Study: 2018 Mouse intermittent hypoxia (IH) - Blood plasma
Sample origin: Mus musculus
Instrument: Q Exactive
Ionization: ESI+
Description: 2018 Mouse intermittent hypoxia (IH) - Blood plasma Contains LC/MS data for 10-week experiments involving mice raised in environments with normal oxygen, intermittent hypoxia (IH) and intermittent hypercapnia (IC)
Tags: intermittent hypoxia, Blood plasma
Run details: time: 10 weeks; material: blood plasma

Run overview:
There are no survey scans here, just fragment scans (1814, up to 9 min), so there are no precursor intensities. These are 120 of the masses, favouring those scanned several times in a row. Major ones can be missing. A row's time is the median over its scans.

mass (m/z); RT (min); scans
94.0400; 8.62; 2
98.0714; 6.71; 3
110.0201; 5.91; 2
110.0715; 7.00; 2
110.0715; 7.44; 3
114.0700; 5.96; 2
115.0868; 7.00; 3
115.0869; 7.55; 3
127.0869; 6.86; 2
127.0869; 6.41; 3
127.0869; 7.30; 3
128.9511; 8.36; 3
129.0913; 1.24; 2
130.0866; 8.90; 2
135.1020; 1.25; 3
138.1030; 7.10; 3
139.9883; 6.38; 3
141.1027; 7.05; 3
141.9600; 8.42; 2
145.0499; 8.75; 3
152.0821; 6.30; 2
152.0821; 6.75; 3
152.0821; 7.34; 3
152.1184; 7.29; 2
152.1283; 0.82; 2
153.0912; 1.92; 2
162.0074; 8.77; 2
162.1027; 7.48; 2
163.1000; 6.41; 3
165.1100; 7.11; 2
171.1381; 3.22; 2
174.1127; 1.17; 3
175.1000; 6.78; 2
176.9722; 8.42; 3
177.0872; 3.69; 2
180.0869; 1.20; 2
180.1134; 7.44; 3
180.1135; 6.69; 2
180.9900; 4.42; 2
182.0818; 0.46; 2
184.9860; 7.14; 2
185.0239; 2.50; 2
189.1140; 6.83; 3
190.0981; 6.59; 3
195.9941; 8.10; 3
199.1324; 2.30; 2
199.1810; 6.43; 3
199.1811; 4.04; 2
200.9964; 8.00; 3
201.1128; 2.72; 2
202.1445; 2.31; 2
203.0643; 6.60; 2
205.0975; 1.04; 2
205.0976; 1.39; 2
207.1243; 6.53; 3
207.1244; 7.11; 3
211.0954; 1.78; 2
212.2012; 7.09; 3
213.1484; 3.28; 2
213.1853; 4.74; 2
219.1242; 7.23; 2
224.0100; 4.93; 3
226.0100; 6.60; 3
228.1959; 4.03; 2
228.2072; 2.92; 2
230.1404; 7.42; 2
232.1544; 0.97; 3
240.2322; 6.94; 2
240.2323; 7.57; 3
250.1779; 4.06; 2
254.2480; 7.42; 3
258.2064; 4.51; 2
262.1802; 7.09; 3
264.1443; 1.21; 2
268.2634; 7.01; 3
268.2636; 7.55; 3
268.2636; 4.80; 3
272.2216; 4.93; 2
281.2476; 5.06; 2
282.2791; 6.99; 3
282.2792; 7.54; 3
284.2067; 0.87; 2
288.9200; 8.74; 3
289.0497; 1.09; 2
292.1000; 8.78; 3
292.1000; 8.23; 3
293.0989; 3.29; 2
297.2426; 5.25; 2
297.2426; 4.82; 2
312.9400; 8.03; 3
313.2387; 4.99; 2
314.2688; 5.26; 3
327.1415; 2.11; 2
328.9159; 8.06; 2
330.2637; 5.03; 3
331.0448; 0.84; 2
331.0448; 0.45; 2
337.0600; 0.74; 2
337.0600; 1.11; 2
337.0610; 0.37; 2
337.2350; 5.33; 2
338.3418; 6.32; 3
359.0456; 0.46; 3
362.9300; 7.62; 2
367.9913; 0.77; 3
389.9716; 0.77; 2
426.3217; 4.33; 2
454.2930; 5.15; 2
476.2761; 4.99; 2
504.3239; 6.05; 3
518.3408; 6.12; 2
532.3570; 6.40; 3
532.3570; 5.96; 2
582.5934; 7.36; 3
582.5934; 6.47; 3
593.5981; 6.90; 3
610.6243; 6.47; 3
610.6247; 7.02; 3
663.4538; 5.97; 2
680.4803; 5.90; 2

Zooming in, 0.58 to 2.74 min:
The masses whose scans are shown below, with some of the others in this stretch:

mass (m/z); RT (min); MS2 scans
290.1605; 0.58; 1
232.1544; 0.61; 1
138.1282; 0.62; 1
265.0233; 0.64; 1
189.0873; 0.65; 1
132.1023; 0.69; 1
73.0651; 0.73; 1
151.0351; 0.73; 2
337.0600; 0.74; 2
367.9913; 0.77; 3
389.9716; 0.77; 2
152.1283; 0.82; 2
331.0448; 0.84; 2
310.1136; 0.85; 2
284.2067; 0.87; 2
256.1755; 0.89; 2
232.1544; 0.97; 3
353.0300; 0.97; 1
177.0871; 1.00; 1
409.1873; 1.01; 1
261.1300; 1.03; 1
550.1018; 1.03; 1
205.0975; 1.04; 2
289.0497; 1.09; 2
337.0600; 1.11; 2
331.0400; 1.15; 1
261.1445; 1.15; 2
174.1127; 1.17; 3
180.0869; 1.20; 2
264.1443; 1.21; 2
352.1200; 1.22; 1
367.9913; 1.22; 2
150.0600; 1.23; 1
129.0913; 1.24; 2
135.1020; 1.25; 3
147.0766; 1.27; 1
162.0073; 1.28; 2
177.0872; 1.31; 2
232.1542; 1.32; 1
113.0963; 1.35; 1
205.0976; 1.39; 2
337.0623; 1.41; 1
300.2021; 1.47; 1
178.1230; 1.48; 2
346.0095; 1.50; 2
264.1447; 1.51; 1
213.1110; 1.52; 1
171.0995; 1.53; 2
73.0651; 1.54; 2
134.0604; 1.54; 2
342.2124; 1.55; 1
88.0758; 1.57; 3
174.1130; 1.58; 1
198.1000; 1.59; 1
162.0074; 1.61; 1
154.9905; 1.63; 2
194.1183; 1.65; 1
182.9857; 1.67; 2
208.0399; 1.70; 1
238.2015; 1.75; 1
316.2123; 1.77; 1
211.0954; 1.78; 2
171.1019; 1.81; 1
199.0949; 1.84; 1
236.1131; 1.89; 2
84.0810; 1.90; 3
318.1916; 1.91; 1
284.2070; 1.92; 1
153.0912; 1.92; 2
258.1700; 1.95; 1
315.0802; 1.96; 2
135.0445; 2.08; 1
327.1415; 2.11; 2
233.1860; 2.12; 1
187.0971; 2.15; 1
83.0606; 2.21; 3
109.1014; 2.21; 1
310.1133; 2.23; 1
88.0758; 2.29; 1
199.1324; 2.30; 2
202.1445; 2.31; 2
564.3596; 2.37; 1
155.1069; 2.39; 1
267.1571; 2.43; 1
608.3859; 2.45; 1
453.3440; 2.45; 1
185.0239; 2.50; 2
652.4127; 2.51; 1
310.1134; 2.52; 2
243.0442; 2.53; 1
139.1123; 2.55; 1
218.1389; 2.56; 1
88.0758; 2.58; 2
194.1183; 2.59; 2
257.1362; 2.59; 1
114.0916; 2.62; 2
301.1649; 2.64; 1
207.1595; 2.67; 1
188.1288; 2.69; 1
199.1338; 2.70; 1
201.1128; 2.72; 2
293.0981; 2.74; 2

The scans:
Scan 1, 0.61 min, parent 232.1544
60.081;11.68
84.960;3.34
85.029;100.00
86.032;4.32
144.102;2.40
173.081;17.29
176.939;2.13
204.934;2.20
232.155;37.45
CAR 4:0, C11H21NO4, [M+H]+ (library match). (acylcarnitine).
Assigned peaks: 60.081 C3H10N+ loss of C8H12O4; 85.029 C4H5O2+ loss of C7H17NO2; 144.102 C7H14NO2+ loss of C4H8O2; 173.081 C8H13O4+ loss of C3H9N; 232.155 C11H22NO4+ (precursor)

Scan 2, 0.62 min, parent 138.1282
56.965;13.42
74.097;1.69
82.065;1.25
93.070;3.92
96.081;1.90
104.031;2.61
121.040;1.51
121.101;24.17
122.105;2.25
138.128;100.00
Composition C9H16N+; not identified further. Estimated probability 0.95.
Assigned peaks: 74.097 C4H12N+ loss of C5H4; 82.065 C5H8N+ loss of C4H8; 93.070 C7H9+ loss of C2H7N; 96.081 C6H10N+ loss of C3H6; 121.101 C9H13+ loss of NH3; 138.128 C9H16N+ (precursor)

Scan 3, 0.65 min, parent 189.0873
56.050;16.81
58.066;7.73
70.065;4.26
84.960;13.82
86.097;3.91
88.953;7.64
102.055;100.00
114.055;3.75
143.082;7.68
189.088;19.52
Tentatively 2-[3-(carboxymethyl)imidazolidin-1-yl]acetic acid, O=C(O)CN1CCN(CC(=O)O)C1 (C7H12N2O4, [M+H]+). Estimated probability 0.61. Likely class: Carboxylic acids and derivatives.
Possible structures for C7H12N2O4 [M+H]+ (probability): 2-[3-(carboxymethyl)imidazolidin-1-yl]acetic acid, O=C(O)CN1CCN(CC(=O)O)C1 61%; none of these 39%
Assigned peaks: 56.050 C3H6N+ loss of C4H7NO4; 58.066 C3H8N+ loss of C4H5NO4; 70.065 C4H8N+ loss of C3H5NO4; 102.055 C4H8NO2+ loss of C3H5NO2; 143.082 C6H11N2O2+ loss of CH2O2; 189.088 C7H13N2O4+ (precursor)

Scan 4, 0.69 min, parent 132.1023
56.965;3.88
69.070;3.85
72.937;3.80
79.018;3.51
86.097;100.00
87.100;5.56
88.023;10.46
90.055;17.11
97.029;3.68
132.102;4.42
Likely formula C6H13NO2 ([M+H]+, ion C6H14NO2+). Estimated probability 0.96. Likely class: Carboxylic acids and derivatives.
Possible structures for C6H13NO2 [M+H]+ (probability): Leucine, CC(C)CC(N)C(=O)O 49%; Isoleucine, CCC(C)C(N)C(=O)O 8%; Norleucine, CCCCC(N)C(=O)O 3%; none of these 40%
Assigned peaks: 86.097 C5H12N+ loss of CH2O2; 90.055 C3H8NO2+ loss of C3H6; 132.102 C6H14NO2+ (precursor)

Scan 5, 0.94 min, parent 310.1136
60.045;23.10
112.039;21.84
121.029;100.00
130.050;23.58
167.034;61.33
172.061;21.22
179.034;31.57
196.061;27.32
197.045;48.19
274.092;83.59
[M+H]+ of N-acetylneuraminate (C11H19NO9); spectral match. CC(O)=NC1C(O)CC(O)(C(=O)O)OC1C(O)C(O)CO Alternative with the same formula: Aceneuramic acid (CC(=O)NC(C(O)CC(=O)C(=O)O)C(O)C(O)C(O)CO). Compound class: Organooxygen compounds.
Assigned peaks: 60.045 C2H6NO+; 112.039 C5H6NO2+ loss of C6H14O7; 121.029 C7H5O2+; 130.050 C5H8NO3+ loss of C6H12O6; 167.034 C8H7O4+; 172.061 C7H10NO4+ loss of C4H10O5; 179.034 C9H7O4+; 196.061 C9H10NO4+; 197.045 C9H9O5+; 274.092 C11H16NO7+ loss of 2 H2O

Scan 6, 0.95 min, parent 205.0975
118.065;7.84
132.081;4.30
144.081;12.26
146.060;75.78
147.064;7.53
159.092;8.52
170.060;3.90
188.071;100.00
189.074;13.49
[M+H]+ of Tryptophan (C11H12N2O2); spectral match. NC(Cc1c[nH]c2ccccc12)C(=O)O The isomer O=C(O)CNCc1c[nH]c2ccccc12 fits about as well. Compound class: Indoles and derivatives.
Assigned peaks: 118.065 C8H8N+ loss of C3H5NO2; 132.081 C9H10N+ loss of C2H3NO2; 144.081 C10H10N+ loss of CH3NO2; 146.060 C9H8NO+ loss of C2H5NO; 159.092 C10H11N2+ loss of CH2O2; 170.060 C11H8NO+ loss of H2O + NH3; 188.071 C11H10NO2+ loss of NH3

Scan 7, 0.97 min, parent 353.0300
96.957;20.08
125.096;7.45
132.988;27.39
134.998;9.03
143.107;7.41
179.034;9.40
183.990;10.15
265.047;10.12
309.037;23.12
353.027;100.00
Fragments with one fitting formula: 143.107 C8H15O2+, 125.096 C8H13O+. Formula: undetermined. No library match.

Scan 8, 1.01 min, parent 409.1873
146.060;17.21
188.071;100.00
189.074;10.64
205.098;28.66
Appears at about the same time as scan 6, and together they fit one molecule, C11H12N2O2, as [M+H]+ there and [2M+H]+ here. So this ion is probably C22H25N4O4+.
Assigned peaks: 146.060 C9H8NO+; 188.071 C11H10NO2+; 205.098 C11H13N2O2+

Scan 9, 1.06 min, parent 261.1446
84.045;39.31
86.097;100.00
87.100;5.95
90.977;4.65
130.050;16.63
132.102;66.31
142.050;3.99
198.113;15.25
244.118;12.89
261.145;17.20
gamma-Glutamylleucine, C11H20N2O5, [M+H]+, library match (level 2). SMILES CC(C)CC(NC(=O)CCC(N)C(=O)O)C(=O)O No standard was run, so an isomer is possible. (Organic acids and derivatives > Carboxylic acids and derivatives).
Assigned peaks: 84.045 C4H6NO+ loss of C7H15NO4; 86.097 C5H12N+ loss of C6H9NO5; 130.050 C5H8NO3+ loss of C6H13NO2; 132.102 C6H14NO2+ loss of C5H7NO3; 142.050 C6H8NO3+ loss of C5H13NO2; 198.113 C10H16NO3+ loss of CH5NO2; 244.118 C11H18NO5+ loss of NH3; 261.145 C11H21N2O5+ (precursor)

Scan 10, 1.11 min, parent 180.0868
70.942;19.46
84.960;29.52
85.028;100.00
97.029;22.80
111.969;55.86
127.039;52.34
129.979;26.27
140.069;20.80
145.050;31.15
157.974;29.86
Composition C6H14NO5+; not identified further. Estimated probability 0.93.
Assigned peaks: 85.028 C4H5O2+; 97.029 C5H5O2+; 127.039 C6H7O3+ loss of 2 H2O + NH3; 145.050 C6H9O4+ loss of H2O + NH3

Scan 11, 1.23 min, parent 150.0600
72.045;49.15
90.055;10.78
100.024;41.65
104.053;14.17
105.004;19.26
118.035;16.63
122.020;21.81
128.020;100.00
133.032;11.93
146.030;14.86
Fragments with one fitting formula: 90.055 C3H8NO2+, 72.045 C3H6NO+. Formula: undetermined. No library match.

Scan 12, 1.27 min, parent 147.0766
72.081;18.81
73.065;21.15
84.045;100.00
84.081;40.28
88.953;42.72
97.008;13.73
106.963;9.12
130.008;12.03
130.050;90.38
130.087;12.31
C5H10N2O3, seen as [M+H]+; assigned to Glutamine, NC(=O)CCC(N)C(=O)O. Estimated probability 0.91. Likely class: Carboxylic acids and derivatives.
Possible structures for C5H10N2O3 [M+H]+ (probability): Glutamine, NC(=O)CCC(N)C(=O)O 91%; none of these 9%
Assigned peaks: 72.081 C4H10N+ loss of CHNO3; 73.065 C4H9O+ loss of CH2N2O2; 84.045 C4H6NO+ loss of CH5NO2; 130.050 C5H8NO3+ loss of NH3

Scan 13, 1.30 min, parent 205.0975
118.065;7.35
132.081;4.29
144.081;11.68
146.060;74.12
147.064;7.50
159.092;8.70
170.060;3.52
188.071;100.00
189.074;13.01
[M+H]+ of Tryptophan (C11H12N2O2); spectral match. NC(Cc1c[nH]c2ccccc12)C(=O)O The spectrum does not separate it from O=C(O)CNCc1c[nH]c2ccccc12. Compound class: Indoles and derivatives.
Assigned peaks: 118.065 C8H8N+ loss of C3H5NO2; 132.081 C9H10N+ loss of C2H3NO2; 144.081 C10H10N+ loss of CH3NO2; 146.060 C9H8NO+ loss of C2H5NO; 159.092 C10H11N2+ loss of CH2O2; 170.060 C11H8NO+ loss of H2O + NH3; 188.071 C11H10NO2+ loss of NH3

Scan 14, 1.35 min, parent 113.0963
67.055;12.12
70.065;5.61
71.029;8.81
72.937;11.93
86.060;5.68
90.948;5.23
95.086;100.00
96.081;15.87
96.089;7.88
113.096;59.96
Likely formula C7H12O ([M+H]+, ion C7H13O+). Estimated probability 0.97. Likely class: Organooxygen compounds.
Possible structures for C7H12O [M+H]+ (probability): 2-methylcyclohexanone, CC1CCCCC1=O 39%; 5-Methyl-5-hexen-2-one, C=C(C)CCC(C)=O 15%; 5-Hepten-2-one, CC=CCCC(C)=O 10%; Cycloheptanone, O=C1CCCCCC1 5%; 3-methylcyclohexanone, CC1CCCC(=O)C1 5%; none of these 26%
Assigned peaks: 67.055 C5H7+ loss of C2H6O; 95.086 C7H11+ loss of H2O; 113.096 C7H13O+ (precursor)

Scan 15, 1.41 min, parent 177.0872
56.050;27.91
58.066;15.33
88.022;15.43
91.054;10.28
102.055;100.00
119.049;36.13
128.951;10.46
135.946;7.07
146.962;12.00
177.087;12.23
Likely formula C6H12N2O4 ([M+H]+, ion C6H13N2O4+). Estimated probability 0.97. Likely class: Carboxylic acids and derivatives.
Possible structures for C6H12N2O4 [M+H]+ (probability): Ethylenediaminediacetic acid, O=C(O)CNCCNCC(=O)O 45%; 2-amino-3-(carboxymethylamino)butanoic acid, CC(NCC(=O)O)C(N)C(=O)O 25%; 2-amino-4-(2-aminoacetyl)oxybutanoic acid, NCC(=O)OCCC(N)C(=O)O 6%; none of these 24%
Assigned peaks: 56.050 C3H6N+ loss of C3H7NO4; 58.066 C3H8N+ loss of C3H5NO4; 102.055 C4H8NO2+ loss of C2H5NO2; 177.087 C6H13N2O4+ (precursor)

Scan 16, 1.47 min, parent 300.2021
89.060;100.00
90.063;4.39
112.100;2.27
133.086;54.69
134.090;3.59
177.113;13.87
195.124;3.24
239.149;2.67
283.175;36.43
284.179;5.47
C12H26O7, seen as [M+NH4]+; assigned to Hexaethylene glycol, OCCOCCOCCOCCOCCOCCO. Estimated probability 0.94. Likely class: Organooxygen compounds.
Possible structures for C12H26O7 [M+NH4]+ (probability): Hexaethylene glycol, OCCOCCOCCOCCOCCOCCO 94%; none of these 6%
Assigned peaks: 89.060 C4H9O2+; 133.086 C6H13O3+; 283.175 C12H27O7+ loss of NH3

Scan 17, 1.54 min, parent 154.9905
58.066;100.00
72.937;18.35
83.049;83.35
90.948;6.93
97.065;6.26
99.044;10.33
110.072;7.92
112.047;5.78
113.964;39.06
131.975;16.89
Reads as iron adduct ion (FeC4H7N2O+). This scan alone may not settle the call. Estimated probability 0.91.

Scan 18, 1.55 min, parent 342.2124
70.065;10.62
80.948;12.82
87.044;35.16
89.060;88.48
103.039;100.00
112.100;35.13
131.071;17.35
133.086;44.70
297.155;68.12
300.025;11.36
Likely formula C14H28O8 ([M+NH4]+, ion C14H32NO8+). Estimated probability 0.90.
Possible structures for C14H28O8 [M+NH4]+ (probability): CCOC(=O)COCCOCCOCCOCCOCCO 18%; none of these 82%
Assigned peaks: 87.044 C4H7O2+; 89.060 C4H9O2+; 103.039 C4H7O3+; 131.071 C6H11O3+; 133.086 C6H13O3+; 297.155 C12H25O8+ loss of C2H7N

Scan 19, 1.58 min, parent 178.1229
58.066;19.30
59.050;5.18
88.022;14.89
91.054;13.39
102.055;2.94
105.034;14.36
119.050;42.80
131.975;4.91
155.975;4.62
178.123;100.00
Ion formula probably C11H16NO+. Estimated probability 0.66.
Possible structures for C11H16NO [M]+ (probability): trimethyl(phenacyl)azanium, C[N+](C)(C)CC(=O)c1ccccc1 38%; none of these 62%
Assigned peaks: 58.066 C3H8N+ loss of C8H8O; 59.050 C3H7O+ loss of C8H9N; 91.054 C7H7+ loss of C4H9NO; 105.034 C7H5O+ loss of C4H11N; 119.050 C8H7O+ loss of C3H9N; 178.123 C11H16NO+ (precursor)

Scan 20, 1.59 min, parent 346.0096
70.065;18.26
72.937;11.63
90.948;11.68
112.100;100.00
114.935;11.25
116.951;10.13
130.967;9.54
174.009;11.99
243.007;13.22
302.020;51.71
Reads as iron adduct ion (FeC10H14N2O8+). Estimated probability 0.72.

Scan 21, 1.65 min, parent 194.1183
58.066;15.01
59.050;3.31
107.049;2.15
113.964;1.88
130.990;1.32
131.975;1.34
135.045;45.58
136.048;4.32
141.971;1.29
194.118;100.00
Likely formula C11H16NO2 ([M]+, ion C11H16NO2+). Estimated probability 0.86.
Possible structures for C11H16NO2 [M]+ (probability): (4-carboxyphenyl)methyl-trimethylazanium, C[N+](C)(C)Cc1ccc(C(=O)O)cc1 54%; (3-carboxyphenyl)methyl-trimethylazanium, C[N+](C)(C)Cc1cccc(C(=O)O)c1 6%; none of these 40%
Assigned peaks: 58.066 C3H8N+ loss of C8H8O2; 59.050 C3H7O+ loss of C8H9NO; 107.049 C7H7O+ loss of C4H9NO; 135.045 C8H7O2+ loss of C3H9N; 194.118 C11H16NO2+ (precursor)

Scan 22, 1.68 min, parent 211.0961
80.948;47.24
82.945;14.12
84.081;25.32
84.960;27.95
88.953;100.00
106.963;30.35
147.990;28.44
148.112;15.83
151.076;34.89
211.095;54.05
Precursor loses C2H4O2 to 151.076. Fragments with one fitting formula: 151.076 C9H11O2+, 148.112 C10H14N+. Formula: undetermined. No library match.

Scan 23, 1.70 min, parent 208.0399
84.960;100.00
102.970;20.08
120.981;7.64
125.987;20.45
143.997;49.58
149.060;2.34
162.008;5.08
Reads as calcium adduct ion (CaC7H10N3O2+). Estimated probability 0.80.

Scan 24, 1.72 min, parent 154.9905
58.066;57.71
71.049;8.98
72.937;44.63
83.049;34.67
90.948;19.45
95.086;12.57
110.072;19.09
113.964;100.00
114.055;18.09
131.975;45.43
Reads as iron adduct ion (FeC4H7N2O+). Estimated probability 0.93.

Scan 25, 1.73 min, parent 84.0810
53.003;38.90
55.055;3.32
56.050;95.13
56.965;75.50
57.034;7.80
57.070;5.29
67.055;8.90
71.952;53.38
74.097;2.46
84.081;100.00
Composition C5H10N+; not identified further.

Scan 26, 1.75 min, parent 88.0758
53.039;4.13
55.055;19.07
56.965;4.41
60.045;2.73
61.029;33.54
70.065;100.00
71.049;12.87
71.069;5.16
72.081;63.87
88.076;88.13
Likely formula C4H9NO ([M+H]+, ion C4H10NO+).

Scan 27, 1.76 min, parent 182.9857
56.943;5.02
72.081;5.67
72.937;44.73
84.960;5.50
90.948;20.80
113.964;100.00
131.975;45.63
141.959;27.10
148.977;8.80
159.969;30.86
Likely inorganic or metal-containing ion. Estimated probability 0.80.

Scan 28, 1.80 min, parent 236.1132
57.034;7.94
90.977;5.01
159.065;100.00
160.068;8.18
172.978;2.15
Tentatively triacetin, CC(=O)OCC(COC(C)=O)OC(C)=O (C9H14O6, [M+NH4]+). Estimated probability 0.56.
Possible structures for C9H14O6 [M+NH4]+ (probability): triacetin, CC(=O)OCC(COC(C)=O)OC(C)=O 56%; none of these 44%
Assigned peaks: 57.034 C3H5O+ loss of C6H13NO5; 159.065 C7H11O4+ loss of C2H7NO2

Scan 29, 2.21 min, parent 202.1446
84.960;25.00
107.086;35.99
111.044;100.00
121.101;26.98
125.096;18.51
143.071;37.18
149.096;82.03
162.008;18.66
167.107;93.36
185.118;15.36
Composition C10H20NO3+; not identified further. Estimated probability 0.91.
Assigned peaks: 107.086 C8H11+; 111.044 C6H7O2+; 121.101 C9H13+; 125.096 C8H13O+ loss of C2H7NO2; 143.071 C7H11O3+ loss of C3H9N; 149.096 C10H13O+ loss of 2 H2O + NH3; 167.107 C10H15O2+ loss of H2O + NH3; 185.118 C10H17O3+ loss of NH3

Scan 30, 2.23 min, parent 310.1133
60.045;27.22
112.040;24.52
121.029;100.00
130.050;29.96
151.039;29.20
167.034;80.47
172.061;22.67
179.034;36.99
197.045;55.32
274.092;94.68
[M+H]+ of N-acetylneuraminate (C11H19NO9); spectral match. CC(O)=NC1C(O)CC(O)(C(=O)O)OC1C(O)C(O)CO Could also be Aceneuramic acid (CC(=O)NC(C(O)CC(=O)C(=O)O)C(O)C(O)C(O)CO). Compound class: Organic oxygen compounds > Organooxygen compounds.
Assigned peaks: 60.045 C2H6NO+; 112.040 C5H6NO2+ loss of C6H14O7; 121.029 C7H5O2+; 130.050 C5H8NO3+ loss of C6H12O6; 151.039 C8H7O3+; 167.034 C8H7O4+; 172.061 C7H10NO4+ loss of C4H10O5; 179.034 C9H7O4+; 197.045 C9H9O5+; 274.092 C11H16NO7+ loss of 2 H2O

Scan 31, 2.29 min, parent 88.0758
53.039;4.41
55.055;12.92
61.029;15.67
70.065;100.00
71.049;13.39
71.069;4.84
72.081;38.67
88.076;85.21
Likely formula C4H9NO ([M+H]+, ion C4H10NO+). Estimated probability 0.94.
Possible structures for C4H9NO [M+H]+ (probability): Isobutyramide, CC(C)C(N)=O 39%; 3-aminobutan-2-one, CC(=O)C(C)N 5%; none of these 56%
Assigned peaks: 53.039 C4H5+ loss of H2O + NH3; 70.065 C4H8N+ loss of H2O; 71.049 C4H7O+ loss of NH3; 88.076 C4H10NO+ (precursor)

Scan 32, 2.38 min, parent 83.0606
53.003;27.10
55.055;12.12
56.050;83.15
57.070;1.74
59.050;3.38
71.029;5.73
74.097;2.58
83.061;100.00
Likely formula C4H6N2 ([M+H]+, ion C4H7N2+). Estimated probability 0.96.
Possible structures for C4H6N2 [M+H]+ (probability): Fomepizole, Cc1cn[nH]c1 47%; 4-methylimidazole, Cc1cnc[nH]1 6%; none of these 47%
Assigned peaks: 56.050 C3H6N+ loss of HCN; 83.061 C4H7N2+ (precursor)

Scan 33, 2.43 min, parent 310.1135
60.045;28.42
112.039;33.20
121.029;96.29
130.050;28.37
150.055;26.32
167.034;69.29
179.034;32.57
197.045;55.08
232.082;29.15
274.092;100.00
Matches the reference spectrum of N-acetylneuraminate. Formula C11H19NO9, ion [M+H]+, structure CC(O)=NC1C(O)CC(O)(C(=O)O)OC1C(O)C(O)CO. The isomer Aceneuramic acid (CC(=O)NC(C(O)CC(=O)C(=O)O)C(O)C(O)C(O)CO) fits about as well. (Organooxygen compounds).
Assigned peaks: 60.045 C2H6NO+; 112.039 C5H6NO2+ loss of C6H14O7; 121.029 C7H5O2+; 130.050 C5H8NO3+ loss of C6H12O6; 150.055 C8H8NO2+; 167.034 C8H7O4+; 179.034 C9H7O4+; 197.045 C9H9O5+; 232.082 C9H14NO6+ loss of C2H6O3; 274.092 C11H16NO7+ loss of 2 H2O

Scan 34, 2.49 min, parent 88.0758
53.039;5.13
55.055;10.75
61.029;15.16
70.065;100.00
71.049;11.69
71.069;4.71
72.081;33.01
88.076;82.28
Likely formula C4H9NO ([M+H]+, ion C4H10NO+). Estimated probability 0.94.
Possible structures for C4H9NO [M+H]+ (probability): Isobutyramide, CC(C)C(N)=O 38%; 3-aminobutan-2-one, CC(=O)C(C)N 5%; none of these 57%
Assigned peaks: 53.039 C4H5+ loss of H2O + NH3; 70.065 C4H8N+ loss of H2O; 71.049 C4H7O+ loss of NH3; 88.076 C4H10NO+ (precursor)

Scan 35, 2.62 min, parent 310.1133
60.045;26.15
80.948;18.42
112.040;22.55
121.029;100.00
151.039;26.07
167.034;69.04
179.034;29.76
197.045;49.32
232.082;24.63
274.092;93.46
Putatively N-acetylneuraminate (C11H19NO9, [M+H]+): CC(O)=NC1C(O)CC(O)(C(=O)O)OC1C(O)C(O)CO Ambiguous: Aceneuramic acid (CC(=O)NC(C(O)CC(=O)C(=O)O)C(O)C(O)C(O)CO) fits too. Compound class: Organic oxygen compounds / Organooxygen compounds.
Assigned peaks: 60.045 C2H6NO+; 112.040 C5H6NO2+ loss of C6H14O7; 121.029 C7H5O2+; 151.039 C8H7O3+; 167.034 C8H7O4+; 179.034 C9H7O4+; 197.045 C9H9O5+; 232.082 C9H14NO6+ loss of C2H6O3; 274.092 C11H16NO7+ loss of 2 H2O

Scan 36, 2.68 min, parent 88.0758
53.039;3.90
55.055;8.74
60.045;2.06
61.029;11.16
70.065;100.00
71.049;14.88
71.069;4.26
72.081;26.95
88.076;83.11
Likely formula C4H9NO ([M+H]+, ion C4H10NO+). Estimated probability 0.94.
Possible structures for C4H9NO [M+H]+ (probability): Isobutyramide, CC(C)C(N)=O 38%; 3-aminobutan-2-one, CC(=O)C(C)N 5%; none of these 57%
Assigned peaks: 70.065 C4H8N+ loss of H2O; 71.049 C4H7O+ loss of NH3; 88.076 C4H10NO+ (precursor)

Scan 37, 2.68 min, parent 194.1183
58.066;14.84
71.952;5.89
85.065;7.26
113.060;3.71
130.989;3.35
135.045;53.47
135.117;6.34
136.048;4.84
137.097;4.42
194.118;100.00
Composition C11H16NO2+; not identified further. Estimated probability 1.00.
Assigned peaks: 58.066 C3H8N+ loss of C8H8O2; 85.065 C5H9O+ loss of C6H7NO; 113.060 C6H9O2+ loss of C5H7N; 135.045 C8H7O2+ loss of C3H9N; 135.117 C10H15+ loss of CHNO2; 137.097 C9H13O+ loss of C2H3NO; 194.118 C11H16NO2+ (precursor)

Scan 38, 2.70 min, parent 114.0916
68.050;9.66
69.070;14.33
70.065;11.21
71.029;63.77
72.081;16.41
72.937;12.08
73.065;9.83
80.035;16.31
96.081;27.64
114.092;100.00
Likely formula C6H11NO ([M+H]+, ion C6H12NO+). Estimated probability 0.76.
Assigned peaks: 68.050 C4H6N+ loss of C2H6O; 69.070 C5H9+ loss of CH3NO; 70.065 C4H8N+ loss of C2H4O; 72.081 C4H10N+ loss of C2H2O; 73.065 C4H9O+ loss of C2H3N; 96.081 C6H10N+ loss of H2O; 114.092 C6H12NO+ (precursor)

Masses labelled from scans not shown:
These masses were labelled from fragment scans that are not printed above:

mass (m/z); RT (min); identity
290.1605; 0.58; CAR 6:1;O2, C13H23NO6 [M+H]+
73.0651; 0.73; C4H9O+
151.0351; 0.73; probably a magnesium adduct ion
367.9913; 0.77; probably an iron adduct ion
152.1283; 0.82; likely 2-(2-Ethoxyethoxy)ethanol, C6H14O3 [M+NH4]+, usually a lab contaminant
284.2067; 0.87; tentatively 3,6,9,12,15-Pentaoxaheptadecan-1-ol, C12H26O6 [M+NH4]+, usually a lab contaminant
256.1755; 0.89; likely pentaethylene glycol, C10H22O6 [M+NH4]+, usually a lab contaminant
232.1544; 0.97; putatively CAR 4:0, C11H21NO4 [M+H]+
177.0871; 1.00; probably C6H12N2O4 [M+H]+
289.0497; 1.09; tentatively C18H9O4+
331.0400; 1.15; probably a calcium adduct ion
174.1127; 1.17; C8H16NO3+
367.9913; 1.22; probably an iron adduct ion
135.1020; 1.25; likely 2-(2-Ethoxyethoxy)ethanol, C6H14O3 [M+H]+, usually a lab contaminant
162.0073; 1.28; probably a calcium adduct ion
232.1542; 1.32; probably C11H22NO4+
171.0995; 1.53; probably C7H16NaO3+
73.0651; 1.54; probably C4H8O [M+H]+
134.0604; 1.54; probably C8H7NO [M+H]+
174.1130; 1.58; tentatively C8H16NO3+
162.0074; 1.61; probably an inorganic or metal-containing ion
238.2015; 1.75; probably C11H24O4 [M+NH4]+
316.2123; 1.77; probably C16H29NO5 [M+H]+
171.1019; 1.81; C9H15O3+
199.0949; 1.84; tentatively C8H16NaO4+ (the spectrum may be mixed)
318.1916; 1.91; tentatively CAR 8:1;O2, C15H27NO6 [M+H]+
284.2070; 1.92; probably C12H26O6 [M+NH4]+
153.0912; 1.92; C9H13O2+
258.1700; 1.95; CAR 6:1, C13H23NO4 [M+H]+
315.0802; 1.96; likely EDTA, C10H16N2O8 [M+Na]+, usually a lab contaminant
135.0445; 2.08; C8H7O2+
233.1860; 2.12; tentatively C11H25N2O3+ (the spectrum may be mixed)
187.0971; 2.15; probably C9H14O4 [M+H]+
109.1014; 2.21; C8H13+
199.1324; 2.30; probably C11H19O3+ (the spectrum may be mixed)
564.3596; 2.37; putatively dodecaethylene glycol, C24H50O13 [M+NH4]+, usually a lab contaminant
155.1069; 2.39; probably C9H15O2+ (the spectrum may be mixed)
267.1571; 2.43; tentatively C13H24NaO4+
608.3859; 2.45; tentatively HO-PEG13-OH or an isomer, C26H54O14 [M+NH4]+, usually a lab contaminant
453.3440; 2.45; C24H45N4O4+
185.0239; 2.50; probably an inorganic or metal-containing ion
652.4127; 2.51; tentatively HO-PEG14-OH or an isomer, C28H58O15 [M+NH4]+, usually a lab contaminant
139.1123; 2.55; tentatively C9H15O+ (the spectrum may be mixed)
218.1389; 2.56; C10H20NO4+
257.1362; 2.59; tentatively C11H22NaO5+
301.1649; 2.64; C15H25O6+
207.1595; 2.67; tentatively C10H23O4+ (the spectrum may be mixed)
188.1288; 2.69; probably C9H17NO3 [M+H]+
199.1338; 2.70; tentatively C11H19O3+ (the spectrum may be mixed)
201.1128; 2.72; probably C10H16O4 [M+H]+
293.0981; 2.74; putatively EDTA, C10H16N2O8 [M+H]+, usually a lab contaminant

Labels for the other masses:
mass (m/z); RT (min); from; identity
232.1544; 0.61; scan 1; putatively CAR 4:0, C11H21NO4 [M+H]+
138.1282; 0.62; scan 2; C9H16N+
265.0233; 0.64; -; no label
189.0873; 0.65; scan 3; tentatively 2-[3-(carboxymethyl)imidazolidin-1-yl]acetic acid, C7H12N2O4 [M+H]+
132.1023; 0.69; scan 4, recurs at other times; probably C6H13NO2 [M+H]+ (perhaps background, or a peak's tail)
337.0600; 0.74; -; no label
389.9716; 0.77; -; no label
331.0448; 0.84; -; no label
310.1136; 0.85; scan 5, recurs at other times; putatively N-acetylneuraminate or an isomer, C11H19NO9 [M+H]+ (perhaps background, or a peak's tail)
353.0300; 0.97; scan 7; no label
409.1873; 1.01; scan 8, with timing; probably [2M+H]+ of the molecule that gives 205.0975 (putatively Tryptophan or an isomer)
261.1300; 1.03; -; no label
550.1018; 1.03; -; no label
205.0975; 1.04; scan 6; putatively Tryptophan or an isomer, C11H12N2O2 [M+H]+
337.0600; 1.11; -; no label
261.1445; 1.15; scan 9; putatively gamma-Glutamylleucine or an isomer, C11H20N2O5 [M+H]+
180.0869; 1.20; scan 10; C6H14NO5+
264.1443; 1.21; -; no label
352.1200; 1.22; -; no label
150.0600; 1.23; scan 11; no label
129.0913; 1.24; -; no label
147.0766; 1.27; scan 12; Glutamine, C5H10N2O3 [M+H]+
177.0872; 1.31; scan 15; probably C6H12N2O4 [M+H]+
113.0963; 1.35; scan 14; probably C7H12O [M+H]+
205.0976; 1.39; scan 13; putatively Tryptophan or an isomer, C11H12N2O2 [M+H]+
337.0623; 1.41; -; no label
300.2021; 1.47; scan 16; Hexaethylene glycol, C12H26O7 [M+NH4]+, usually a lab contaminant
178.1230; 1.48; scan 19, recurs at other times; tentatively C11H16NO+ (perhaps background, or a peak's tail)
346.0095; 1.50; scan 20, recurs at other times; probably an iron adduct ion (perhaps background, or a peak's tail)
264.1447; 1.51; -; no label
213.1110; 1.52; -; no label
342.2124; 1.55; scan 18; probably C14H28O8 [M+NH4]+
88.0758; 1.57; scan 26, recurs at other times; probably C4H9NO [M+H]+ (perhaps background, or a peak's tail)
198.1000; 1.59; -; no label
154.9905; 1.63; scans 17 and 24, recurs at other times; probably an iron adduct ion (perhaps background, or a peak's tail)
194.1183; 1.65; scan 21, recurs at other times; probably C11H16NO2 [M]+ (perhaps background, or a peak's tail)
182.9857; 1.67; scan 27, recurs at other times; probably an inorganic or metal-containing ion (perhaps background, or a peak's tail)
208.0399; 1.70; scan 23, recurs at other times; probably a calcium adduct ion (perhaps background, or a peak's tail)
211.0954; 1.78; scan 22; no label
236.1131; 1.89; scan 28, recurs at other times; tentatively triacetin, C9H14O6 [M+NH4]+ (perhaps background, or a peak's tail)
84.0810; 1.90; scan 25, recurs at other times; probably C5H10N+ (perhaps background, or a peak's tail)
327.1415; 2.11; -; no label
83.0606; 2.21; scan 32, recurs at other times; probably C4H6N2 [M+H]+ (perhaps background, or a peak's tail)
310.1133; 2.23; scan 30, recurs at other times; putatively N-acetylneuraminate or an isomer, C11H19NO9 [M+H]+ (perhaps background, or a peak's tail)
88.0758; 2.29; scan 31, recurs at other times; probably C4H9NO [M+H]+ (perhaps background, or a peak's tail)
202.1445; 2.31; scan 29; C10H20NO3+
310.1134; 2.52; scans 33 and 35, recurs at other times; putatively N-acetylneuraminate or an isomer, C11H19NO9 [M+H]+ (perhaps background, or a peak's tail)
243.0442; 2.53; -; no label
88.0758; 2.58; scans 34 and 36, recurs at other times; probably C4H9NO [M+H]+ (perhaps background, or a peak's tail)
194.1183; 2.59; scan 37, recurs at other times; C11H16NO2+ (perhaps background, or a peak's tail)
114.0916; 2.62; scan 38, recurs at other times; probably C6H11NO [M+H]+ (perhaps background, or a peak's tail)

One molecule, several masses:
- At 1.04 min, 2 masses probably come from one molecule, putatively Tryptophan or an isomer (C11H12N2O2): 205.0975 [M+H]+ and 409.1873 [2M+H]+.